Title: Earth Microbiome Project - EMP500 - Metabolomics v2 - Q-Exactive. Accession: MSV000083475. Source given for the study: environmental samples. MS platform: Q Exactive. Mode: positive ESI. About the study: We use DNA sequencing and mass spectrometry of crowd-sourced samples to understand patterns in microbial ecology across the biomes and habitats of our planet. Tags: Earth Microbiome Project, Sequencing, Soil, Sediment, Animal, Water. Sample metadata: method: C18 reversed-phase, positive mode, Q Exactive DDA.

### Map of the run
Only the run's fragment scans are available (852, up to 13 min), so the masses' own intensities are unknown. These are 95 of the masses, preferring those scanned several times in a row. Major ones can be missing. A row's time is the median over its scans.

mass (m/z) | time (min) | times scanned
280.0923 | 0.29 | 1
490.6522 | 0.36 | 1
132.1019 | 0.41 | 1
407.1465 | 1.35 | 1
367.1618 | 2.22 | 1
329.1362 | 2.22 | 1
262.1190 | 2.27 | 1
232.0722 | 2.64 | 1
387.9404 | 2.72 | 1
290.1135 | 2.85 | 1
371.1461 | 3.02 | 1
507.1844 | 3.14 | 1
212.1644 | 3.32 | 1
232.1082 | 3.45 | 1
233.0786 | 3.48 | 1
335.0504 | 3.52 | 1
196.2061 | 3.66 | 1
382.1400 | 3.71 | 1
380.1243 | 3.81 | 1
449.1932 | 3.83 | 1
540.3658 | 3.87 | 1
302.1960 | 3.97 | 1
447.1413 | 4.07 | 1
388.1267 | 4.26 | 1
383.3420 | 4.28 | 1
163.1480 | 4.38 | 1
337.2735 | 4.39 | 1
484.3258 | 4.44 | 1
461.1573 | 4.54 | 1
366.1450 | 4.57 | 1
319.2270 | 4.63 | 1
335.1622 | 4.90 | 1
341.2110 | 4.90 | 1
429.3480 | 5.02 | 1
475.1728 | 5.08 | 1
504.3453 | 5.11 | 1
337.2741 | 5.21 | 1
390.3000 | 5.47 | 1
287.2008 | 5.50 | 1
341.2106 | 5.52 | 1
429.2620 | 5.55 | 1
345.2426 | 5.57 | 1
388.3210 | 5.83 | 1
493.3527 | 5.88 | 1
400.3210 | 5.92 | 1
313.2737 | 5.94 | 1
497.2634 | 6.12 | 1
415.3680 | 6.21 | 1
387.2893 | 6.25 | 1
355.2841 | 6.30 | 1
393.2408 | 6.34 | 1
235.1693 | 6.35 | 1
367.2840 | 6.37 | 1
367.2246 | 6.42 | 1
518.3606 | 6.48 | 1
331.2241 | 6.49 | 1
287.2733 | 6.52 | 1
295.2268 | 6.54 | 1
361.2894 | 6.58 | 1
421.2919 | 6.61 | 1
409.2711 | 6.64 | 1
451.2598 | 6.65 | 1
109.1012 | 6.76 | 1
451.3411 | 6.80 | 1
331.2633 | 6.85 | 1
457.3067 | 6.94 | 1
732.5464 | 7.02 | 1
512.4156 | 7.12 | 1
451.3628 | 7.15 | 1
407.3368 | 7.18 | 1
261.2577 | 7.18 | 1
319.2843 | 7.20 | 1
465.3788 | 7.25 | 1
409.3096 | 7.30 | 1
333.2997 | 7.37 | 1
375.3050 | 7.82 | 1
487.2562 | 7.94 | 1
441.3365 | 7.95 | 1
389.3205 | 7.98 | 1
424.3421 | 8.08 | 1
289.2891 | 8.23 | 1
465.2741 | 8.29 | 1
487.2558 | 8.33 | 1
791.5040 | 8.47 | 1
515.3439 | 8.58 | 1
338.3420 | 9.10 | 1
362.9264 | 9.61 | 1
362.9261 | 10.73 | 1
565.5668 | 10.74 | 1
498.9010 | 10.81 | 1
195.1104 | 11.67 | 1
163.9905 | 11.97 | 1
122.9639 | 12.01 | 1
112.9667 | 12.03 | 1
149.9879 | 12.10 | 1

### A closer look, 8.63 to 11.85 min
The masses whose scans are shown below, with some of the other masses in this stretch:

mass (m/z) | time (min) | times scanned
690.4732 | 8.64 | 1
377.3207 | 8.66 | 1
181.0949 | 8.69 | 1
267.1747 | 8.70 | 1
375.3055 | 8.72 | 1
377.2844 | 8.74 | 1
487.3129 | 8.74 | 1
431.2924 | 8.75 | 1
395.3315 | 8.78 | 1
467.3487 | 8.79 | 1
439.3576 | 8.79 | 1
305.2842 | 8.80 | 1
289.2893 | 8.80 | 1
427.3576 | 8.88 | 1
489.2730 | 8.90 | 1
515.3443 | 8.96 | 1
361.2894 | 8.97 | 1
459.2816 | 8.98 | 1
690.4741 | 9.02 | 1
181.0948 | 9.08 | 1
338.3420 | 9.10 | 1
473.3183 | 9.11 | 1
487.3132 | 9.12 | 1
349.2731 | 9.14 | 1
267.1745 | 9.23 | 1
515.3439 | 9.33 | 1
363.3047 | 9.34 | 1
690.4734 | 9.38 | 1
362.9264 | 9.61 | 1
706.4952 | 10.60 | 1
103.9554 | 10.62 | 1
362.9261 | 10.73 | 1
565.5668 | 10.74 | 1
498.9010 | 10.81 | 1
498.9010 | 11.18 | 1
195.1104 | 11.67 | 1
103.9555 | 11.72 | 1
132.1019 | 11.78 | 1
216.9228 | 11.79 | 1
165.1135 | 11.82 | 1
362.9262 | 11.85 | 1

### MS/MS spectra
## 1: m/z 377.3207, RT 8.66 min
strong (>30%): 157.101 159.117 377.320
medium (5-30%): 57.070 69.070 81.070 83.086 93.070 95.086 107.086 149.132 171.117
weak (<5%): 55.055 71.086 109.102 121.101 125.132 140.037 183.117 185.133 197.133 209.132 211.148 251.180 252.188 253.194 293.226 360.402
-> Composition C28H41+; not identified further. (p = 0.99).
Possible structures for C28H44O2 [M+H-2H2O]+ (probability):
- CC1=C(C=CC2=CCCC3(C)C2CCC3C(C)C=CC(C)C(C)C)CC(O)CC1O (0.06)
- CC(C)C(C)C=CC(C)C1CCC2C3=C(CCC21C)C1(C)CCC(O)CC1(O)C=C3 (in silico) (0.05)
- something else (0.89)
Annotated peaks:
- 377.320 = C28H41+ (precursor)
- 293.226 = C22H29+ loss of C6H12
- 253.194 = C19H25+
- 251.180 = C19H23+
- 211.148 = C16H19+
- 197.133 = C15H17+
- 183.117 = C14H15+
- 171.117 = C13H15+
- 159.117 = C12H15+
- 157.101 = C12H13+
- 149.132 = C11H17+
- 125.132 = C9H17+
- 109.102 = C8H13+
- 107.086 = C8H11+
- 95.086 = C7H11+
- 93.070 = C7H9+
- 83.086 = C6H11+
- 81.070 = C6H9+
- 71.086 = C5H11+
- 69.070 = C5H9+
- 57.070 = C4H9+
- 55.055 = C4H7+

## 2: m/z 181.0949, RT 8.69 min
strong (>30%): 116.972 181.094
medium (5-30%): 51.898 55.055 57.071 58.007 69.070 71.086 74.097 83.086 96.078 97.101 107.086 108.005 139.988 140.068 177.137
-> Ion C7H14N2NaO2+, likely [M+Na]+ of C7H14N2O2; structure open. This scan alone may not settle the call. (p = 0.90).
Possible structures for C7H14N2O2 [M+Na]+ (probability):
- N-(diethylcarbamoyl)acetamide, CCN(CC)C(=O)NC(C)=O (0.27)
- something else (0.73)
Annotated peaks:
- 181.094 = C7H14N2NaO2+ (precursor)
- 140.068 = C5H11NNaO2+ loss of C2H3N
- 108.005 = C3H3NNaO2+ loss of C4H11N
- 97.101 = C7H13+ loss of HN2NaO2
- 96.078 = C4H11NNa+ loss of C3H3NO2
- 83.086 = C6H11+ loss of CH3N2NaO2
- 74.097 = C4H12N+
- 71.086 = C5H11+
- 69.070 = C5H9+
- 57.071 = C4H9+
- 55.055 = C4H7+

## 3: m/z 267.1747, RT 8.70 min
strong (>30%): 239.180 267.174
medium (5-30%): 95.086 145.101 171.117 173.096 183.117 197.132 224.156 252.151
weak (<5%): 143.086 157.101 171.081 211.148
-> Composition C19H23O+; not identified further. (p = 1.00).
Annotated peaks:
- 267.174 = C19H23O+ (precursor)
- 239.180 = C18H23+ loss of CO
- 211.148 = C16H19+ loss of C3H4O
- 197.132 = C15H17+ loss of C4H6O
- 183.117 = C14H15+ loss of C5H8O
- 173.096 = C12H13O+ loss of C7H10
- 171.117 = C13H15+ loss of C6H8O
- 171.081 = C12H11O+ loss of C7H12
- 145.101 = C11H13+
- 143.086 = C11H11+
- 95.086 = C7H11+

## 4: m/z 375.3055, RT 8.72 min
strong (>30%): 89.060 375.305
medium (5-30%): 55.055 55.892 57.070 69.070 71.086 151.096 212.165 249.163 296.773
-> Composition C28H39+; not identified further. This scan alone may not settle the call.

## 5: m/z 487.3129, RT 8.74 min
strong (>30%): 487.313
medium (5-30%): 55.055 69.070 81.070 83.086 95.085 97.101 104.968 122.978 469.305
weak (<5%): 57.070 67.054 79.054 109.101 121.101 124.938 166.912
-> By mass alone: 109.101 C8H13+, 97.101 C7H13+, 95.085 C7H11+, 83.086 C6H11+, 81.070 C6H9+, 79.054 C6H7+, 69.070 C5H9+, 67.054 C5H7+, 57.070 C4H9+, 55.055 C4H7+.

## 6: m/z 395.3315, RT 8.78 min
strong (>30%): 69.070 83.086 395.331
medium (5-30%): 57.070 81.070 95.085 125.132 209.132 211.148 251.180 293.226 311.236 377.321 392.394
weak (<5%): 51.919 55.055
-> Composition C28H43O+; not identified further. (p = 1.00). Likely class: Steroids and steroid derivatives.
Annotated peaks:
- 395.331 = C28H43O+ (precursor)
- 377.321 = C28H41+ loss of H2O
- 311.236 = C22H31O+ loss of C6H12
- 293.226 = C22H29+
- 251.180 = C19H23+
- 211.148 = C16H19+
- 209.132 = C16H17+
- 125.132 = C9H17+
- 95.085 = C7H11+
- 83.086 = C6H11+
- 81.070 = C6H9+
- 69.070 = C5H9+
- 57.070 = C4H9+
- 55.055 = C4H7+

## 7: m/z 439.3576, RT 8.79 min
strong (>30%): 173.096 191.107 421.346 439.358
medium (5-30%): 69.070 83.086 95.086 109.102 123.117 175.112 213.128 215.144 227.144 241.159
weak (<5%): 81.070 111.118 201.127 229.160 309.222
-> Composition C30H47O2+; not identified further. (p = 1.00). Likely class: Steroids and steroid derivatives.
Possible structures for C30H46O2 [M+H]+ (probability):
- CC(C)CCCC(C)C1CCC2(C)C3=C(C=CC12C)C1(C)CCC(O)C(C)(C)C1=CC3=O (0.05)
- CC(CCCC(C)C1CCC2C3=C(CCC21C)C1(C)CCC(O)CC1=CC3=O)C1CC1C (in silico) (0.05)
- something else (0.90)
Annotated peaks:
- 439.358 = C30H47O2+ (precursor)
- 421.346 = C30H45O+ loss of H2O
- 309.222 = C22H29O+
- 241.159 = C17H21O+
- 227.144 = C16H19O+
- 215.144 = C15H19O+
- 213.128 = C15H17O+
- 201.127 = C14H17O+
- 191.107 = C12H15O2+
- 175.112 = C12H15O+
- 173.096 = C12H13O+
- 123.117 = C9H15+
- 109.102 = C8H13+
- 95.086 = C7H11+
- 83.086 = C6H11+
- 81.070 = C6H9+
- 69.070 = C5H9+

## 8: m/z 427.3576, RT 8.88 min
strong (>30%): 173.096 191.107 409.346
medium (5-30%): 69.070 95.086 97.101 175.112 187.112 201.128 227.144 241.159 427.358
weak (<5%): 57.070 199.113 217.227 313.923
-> Composition C29H47O2+; not identified further. (p = 1.00). Likely class: Steroids and steroid derivatives.
Annotated peaks:
- 427.358 = C29H47O2+ (precursor)
- 409.346 = C29H45O+ loss of H2O
- 241.159 = C17H21O+
- 227.144 = C16H19O+
- 201.128 = C14H17O+
- 191.107 = C12H15O2+
- 187.112 = C13H15O+
- 175.112 = C12H15O+
- 173.096 = C12H13O+
- 97.101 = C7H13+
- 95.086 = C7H11+
- 69.070 = C5H9+

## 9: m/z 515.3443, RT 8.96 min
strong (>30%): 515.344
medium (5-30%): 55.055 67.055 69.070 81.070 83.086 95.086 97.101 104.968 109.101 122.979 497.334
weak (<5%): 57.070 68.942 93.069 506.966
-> Mass differences fit H2O to 497.334. By mass alone: 109.101 C8H13+, 97.101 C7H13+, 95.086 C7H11+, 93.069 C7H9+, 83.086 C6H11+, 81.070 C6H9+, 69.070 C5H9+, 67.055 C5H7+, 57.070 C4H9+, 55.055 C4H7+.

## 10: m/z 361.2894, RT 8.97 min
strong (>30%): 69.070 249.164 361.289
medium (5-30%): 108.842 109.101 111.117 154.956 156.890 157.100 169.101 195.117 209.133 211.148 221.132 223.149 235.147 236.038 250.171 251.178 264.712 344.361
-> Ion formula probably C27H37+. (p = 0.78).
Annotated peaks:
- 361.289 = C27H37+ (precursor)
- 250.171 = C19H22+•
- 249.164 = C19H21+
- 235.147 = C18H19+
- 223.149 = C17H19+
- 221.132 = C17H17+
- 211.148 = C16H19+
- 209.133 = C16H17+
- 195.117 = C15H15+
- 169.101 = C13H13+
- 157.100 = C12H13+
- 111.117 = C8H15+
- 109.101 = C8H13+
- 69.070 = C5H9+

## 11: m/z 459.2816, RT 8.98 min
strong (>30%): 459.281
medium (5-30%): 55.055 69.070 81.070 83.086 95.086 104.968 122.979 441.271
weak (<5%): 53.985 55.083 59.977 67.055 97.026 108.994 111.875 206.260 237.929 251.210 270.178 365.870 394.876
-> Mass differences fit H2O to 441.271. By mass alone: 95.086 C7H11+, 83.086 C6H11+, 81.070 C6H9+, 69.070 C5H9+, 55.055 C4H7+.

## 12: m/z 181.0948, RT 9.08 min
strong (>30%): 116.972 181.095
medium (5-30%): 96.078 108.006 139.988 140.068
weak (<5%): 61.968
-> Ion formula probably C7H14N2NaO2+.

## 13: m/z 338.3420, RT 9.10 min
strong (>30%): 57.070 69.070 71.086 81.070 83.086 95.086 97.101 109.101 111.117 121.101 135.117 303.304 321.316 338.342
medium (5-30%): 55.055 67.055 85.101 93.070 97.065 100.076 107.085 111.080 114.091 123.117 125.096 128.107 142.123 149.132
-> Ion C22H44NO+, likely [M+H]+ of C22H43NO; structure open. (p = 0.95). Likely class: Fatty Acyls.
Annotated peaks:
- 338.342 = C22H44NO+ (precursor)
- 321.316 = C22H41O+ loss of NH3
- 303.304 = C22H39+ loss of H2O + NH3
- 149.132 = C11H17+
- 142.123 = C8H16NO+
- 135.117 = C10H15+
- 128.107 = C7H14NO+
- 125.096 = C8H13O+
- 123.117 = C9H15+
- 114.091 = C6H12NO+
- 111.117 = C8H15+
- 111.080 = C7H11O+
- 109.101 = C8H13+
- 107.085 = C8H11+
- 100.076 = C5H10NO+
- 97.101 = C7H13+
- 97.065 = C6H9O+
- 95.086 = C7H11+
- 93.070 = C7H9+
- 85.101 = C6H13+
- 83.086 = C6H11+
- 81.070 = C6H9+
- 71.086 = C5H11+
- 69.070 = C5H9+
- 67.055 = C5H7+
- 57.070 = C4H9+
- 55.055 = C4H7+

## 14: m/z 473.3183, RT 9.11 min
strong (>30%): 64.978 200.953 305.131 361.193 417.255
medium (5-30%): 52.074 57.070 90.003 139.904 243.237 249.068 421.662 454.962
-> Ion C29H46O3P+, likely [M+H]+ of C29H45O3P; structure open. (p = 0.86). Likely class: Benzene and substituted derivatives.
Possible structures for C29H45O3P [M+H]+ (probability):
- CC(C)(C)c1ccc(OP(C)(=O)Oc2ccc(C(C)(C)C)cc2C(C)(C)C)c(C(C)(C)C)c1 (0.25)
- bis(2,4-ditert-butylphenyl) methyl phosphite, COP(Oc1ccc(C(C)(C)C)cc1C(C)(C)C)Oc1ccc(C(C)(C)C)cc1C(C)(C)C (0.14)
- Cc1cc(C(C)(C)C)c(OP(O)Oc2ccc(C(C)(C)C)cc2C(C)(C)C)c(C(C)(C)C)c1 (0.11)
- something else (0.50)
Annotated peaks:
- 417.255 = C25H38O3P+ loss of C4H8
- 361.193 = C21H30O3P+
- 305.131 = C17H22O3P+
- 249.068 = C13H14O3P+
- 57.070 = C4H9+

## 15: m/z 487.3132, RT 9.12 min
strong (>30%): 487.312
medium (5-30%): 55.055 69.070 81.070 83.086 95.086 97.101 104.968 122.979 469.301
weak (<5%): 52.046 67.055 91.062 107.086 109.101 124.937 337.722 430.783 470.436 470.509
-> By mass alone: 109.101 C8H13+, 107.086 C8H11+, 97.101 C7H13+, 95.086 C7H11+, 83.086 C6H11+, 81.070 C6H9+, 69.070 C5H9+, 55.055 C4H7+.

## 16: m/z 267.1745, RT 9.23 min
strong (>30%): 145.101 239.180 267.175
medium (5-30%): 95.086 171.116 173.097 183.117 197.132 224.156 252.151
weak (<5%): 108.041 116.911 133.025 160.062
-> Composition C19H23O+; not identified further. (p = 1.00).
Annotated peaks:
- 267.175 = C19H23O+ (precursor)
- 239.180 = C18H23+ loss of CO
- 197.132 = C15H17+ loss of C4H6O
- 183.117 = C14H15+ loss of C5H8O
- 173.097 = C12H13O+ loss of C7H10
- 171.116 = C13H15+ loss of C6H8O
- 145.101 = C11H13+
- 95.086 = C7H11+

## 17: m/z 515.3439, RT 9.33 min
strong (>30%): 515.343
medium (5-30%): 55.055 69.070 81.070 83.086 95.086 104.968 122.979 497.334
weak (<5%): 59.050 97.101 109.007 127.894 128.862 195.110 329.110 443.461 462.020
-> Mass differences fit H2O to 497.334. By mass alone: 97.101 C7H13+, 95.086 C7H11+, 83.086 C6H11+, 81.070 C6H9+, 69.070 C5H9+, 59.050 C3H7O+.

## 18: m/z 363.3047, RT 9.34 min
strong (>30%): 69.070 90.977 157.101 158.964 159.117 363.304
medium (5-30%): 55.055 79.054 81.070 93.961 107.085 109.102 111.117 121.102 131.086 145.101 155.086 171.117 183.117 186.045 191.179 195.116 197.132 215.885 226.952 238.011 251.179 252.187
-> Composition C27H39+; not identified further. (p = 0.95). Likely class: Steroids and steroid derivatives. This scan alone may not settle the call.
Annotated peaks:
- 363.304 = C27H39+ (precursor)
- 252.187 = C19H24+•
- 251.179 = C19H23+
- 197.132 = C15H17+
- 195.116 = C15H15+
- 191.179 = C14H23+
- 183.117 = C14H15+
- 171.117 = C13H15+
- 159.117 = C12H15+
- 157.101 = C12H13+
- 155.086 = C12H11+
- 145.101 = C11H13+
- 131.086 = C10H11+
- 111.117 = C8H15+
- 109.102 = C8H13+
- 107.085 = C8H11+
- 81.070 = C6H9+
- 79.054 = C6H7+
- 69.070 = C5H9+
- 55.055 = C4H7+

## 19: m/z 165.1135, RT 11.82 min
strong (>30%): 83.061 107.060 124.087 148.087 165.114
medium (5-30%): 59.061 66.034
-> Composition C8H13N4+; not identified further. (p = 1.00).
Annotated peaks:
- 165.114 = C8H13N4+ (precursor)
- 148.087 = C8H10N3+ loss of NH3
- 124.087 = C6H10N3+ loss of C2H3N
- 107.060 = C6H7N2+ loss of C2H6N2
- 83.061 = C4H7N2+ loss of C4H6N2
- 66.034 = C4H4N+ loss of C4H9N3
- 59.061 = C2H7N2+

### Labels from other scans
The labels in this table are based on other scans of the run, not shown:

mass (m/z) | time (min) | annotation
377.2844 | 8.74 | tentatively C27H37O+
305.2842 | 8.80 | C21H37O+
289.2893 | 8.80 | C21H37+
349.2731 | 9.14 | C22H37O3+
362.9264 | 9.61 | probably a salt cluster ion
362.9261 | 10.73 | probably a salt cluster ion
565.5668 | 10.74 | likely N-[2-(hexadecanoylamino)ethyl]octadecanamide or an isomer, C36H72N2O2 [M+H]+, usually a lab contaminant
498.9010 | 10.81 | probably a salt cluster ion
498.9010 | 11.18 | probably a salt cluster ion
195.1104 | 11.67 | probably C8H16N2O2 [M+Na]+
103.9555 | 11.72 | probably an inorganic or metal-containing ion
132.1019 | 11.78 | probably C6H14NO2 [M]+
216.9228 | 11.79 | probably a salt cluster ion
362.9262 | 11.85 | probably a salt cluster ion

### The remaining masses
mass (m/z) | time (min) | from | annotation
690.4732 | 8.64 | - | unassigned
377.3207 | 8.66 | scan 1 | C28H41+
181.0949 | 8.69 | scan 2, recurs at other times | probably C7H14N2O2 [M+Na]+ (perhaps background, or a peak's tail)
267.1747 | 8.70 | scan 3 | C19H23O+
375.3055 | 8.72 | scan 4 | probably C28H39+
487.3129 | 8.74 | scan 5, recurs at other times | unassigned (perhaps background, or a peak's tail)
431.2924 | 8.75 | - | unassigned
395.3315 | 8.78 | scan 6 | C28H43O+
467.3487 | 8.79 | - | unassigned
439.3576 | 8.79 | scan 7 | C30H47O2+
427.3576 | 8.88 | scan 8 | C29H47O2+
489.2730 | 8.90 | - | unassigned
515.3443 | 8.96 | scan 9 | unassigned
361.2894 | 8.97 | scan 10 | tentatively C27H37+
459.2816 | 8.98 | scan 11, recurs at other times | unassigned (perhaps background, or a peak's tail)
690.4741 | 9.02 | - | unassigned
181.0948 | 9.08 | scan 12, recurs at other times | tentatively C7H14N2NaO2+ (perhaps background, or a peak's tail)
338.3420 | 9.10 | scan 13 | probably C22H43NO [M+H]+
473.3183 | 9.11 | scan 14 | probably C29H45O3P [M+H]+
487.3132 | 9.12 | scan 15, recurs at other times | unassigned (perhaps background, or a peak's tail)
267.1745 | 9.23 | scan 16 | C19H23O+
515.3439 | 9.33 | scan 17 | unassigned
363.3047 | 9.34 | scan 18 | probably C27H39+
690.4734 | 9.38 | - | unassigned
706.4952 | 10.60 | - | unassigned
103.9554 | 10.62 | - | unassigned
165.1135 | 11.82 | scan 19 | C8H13N4+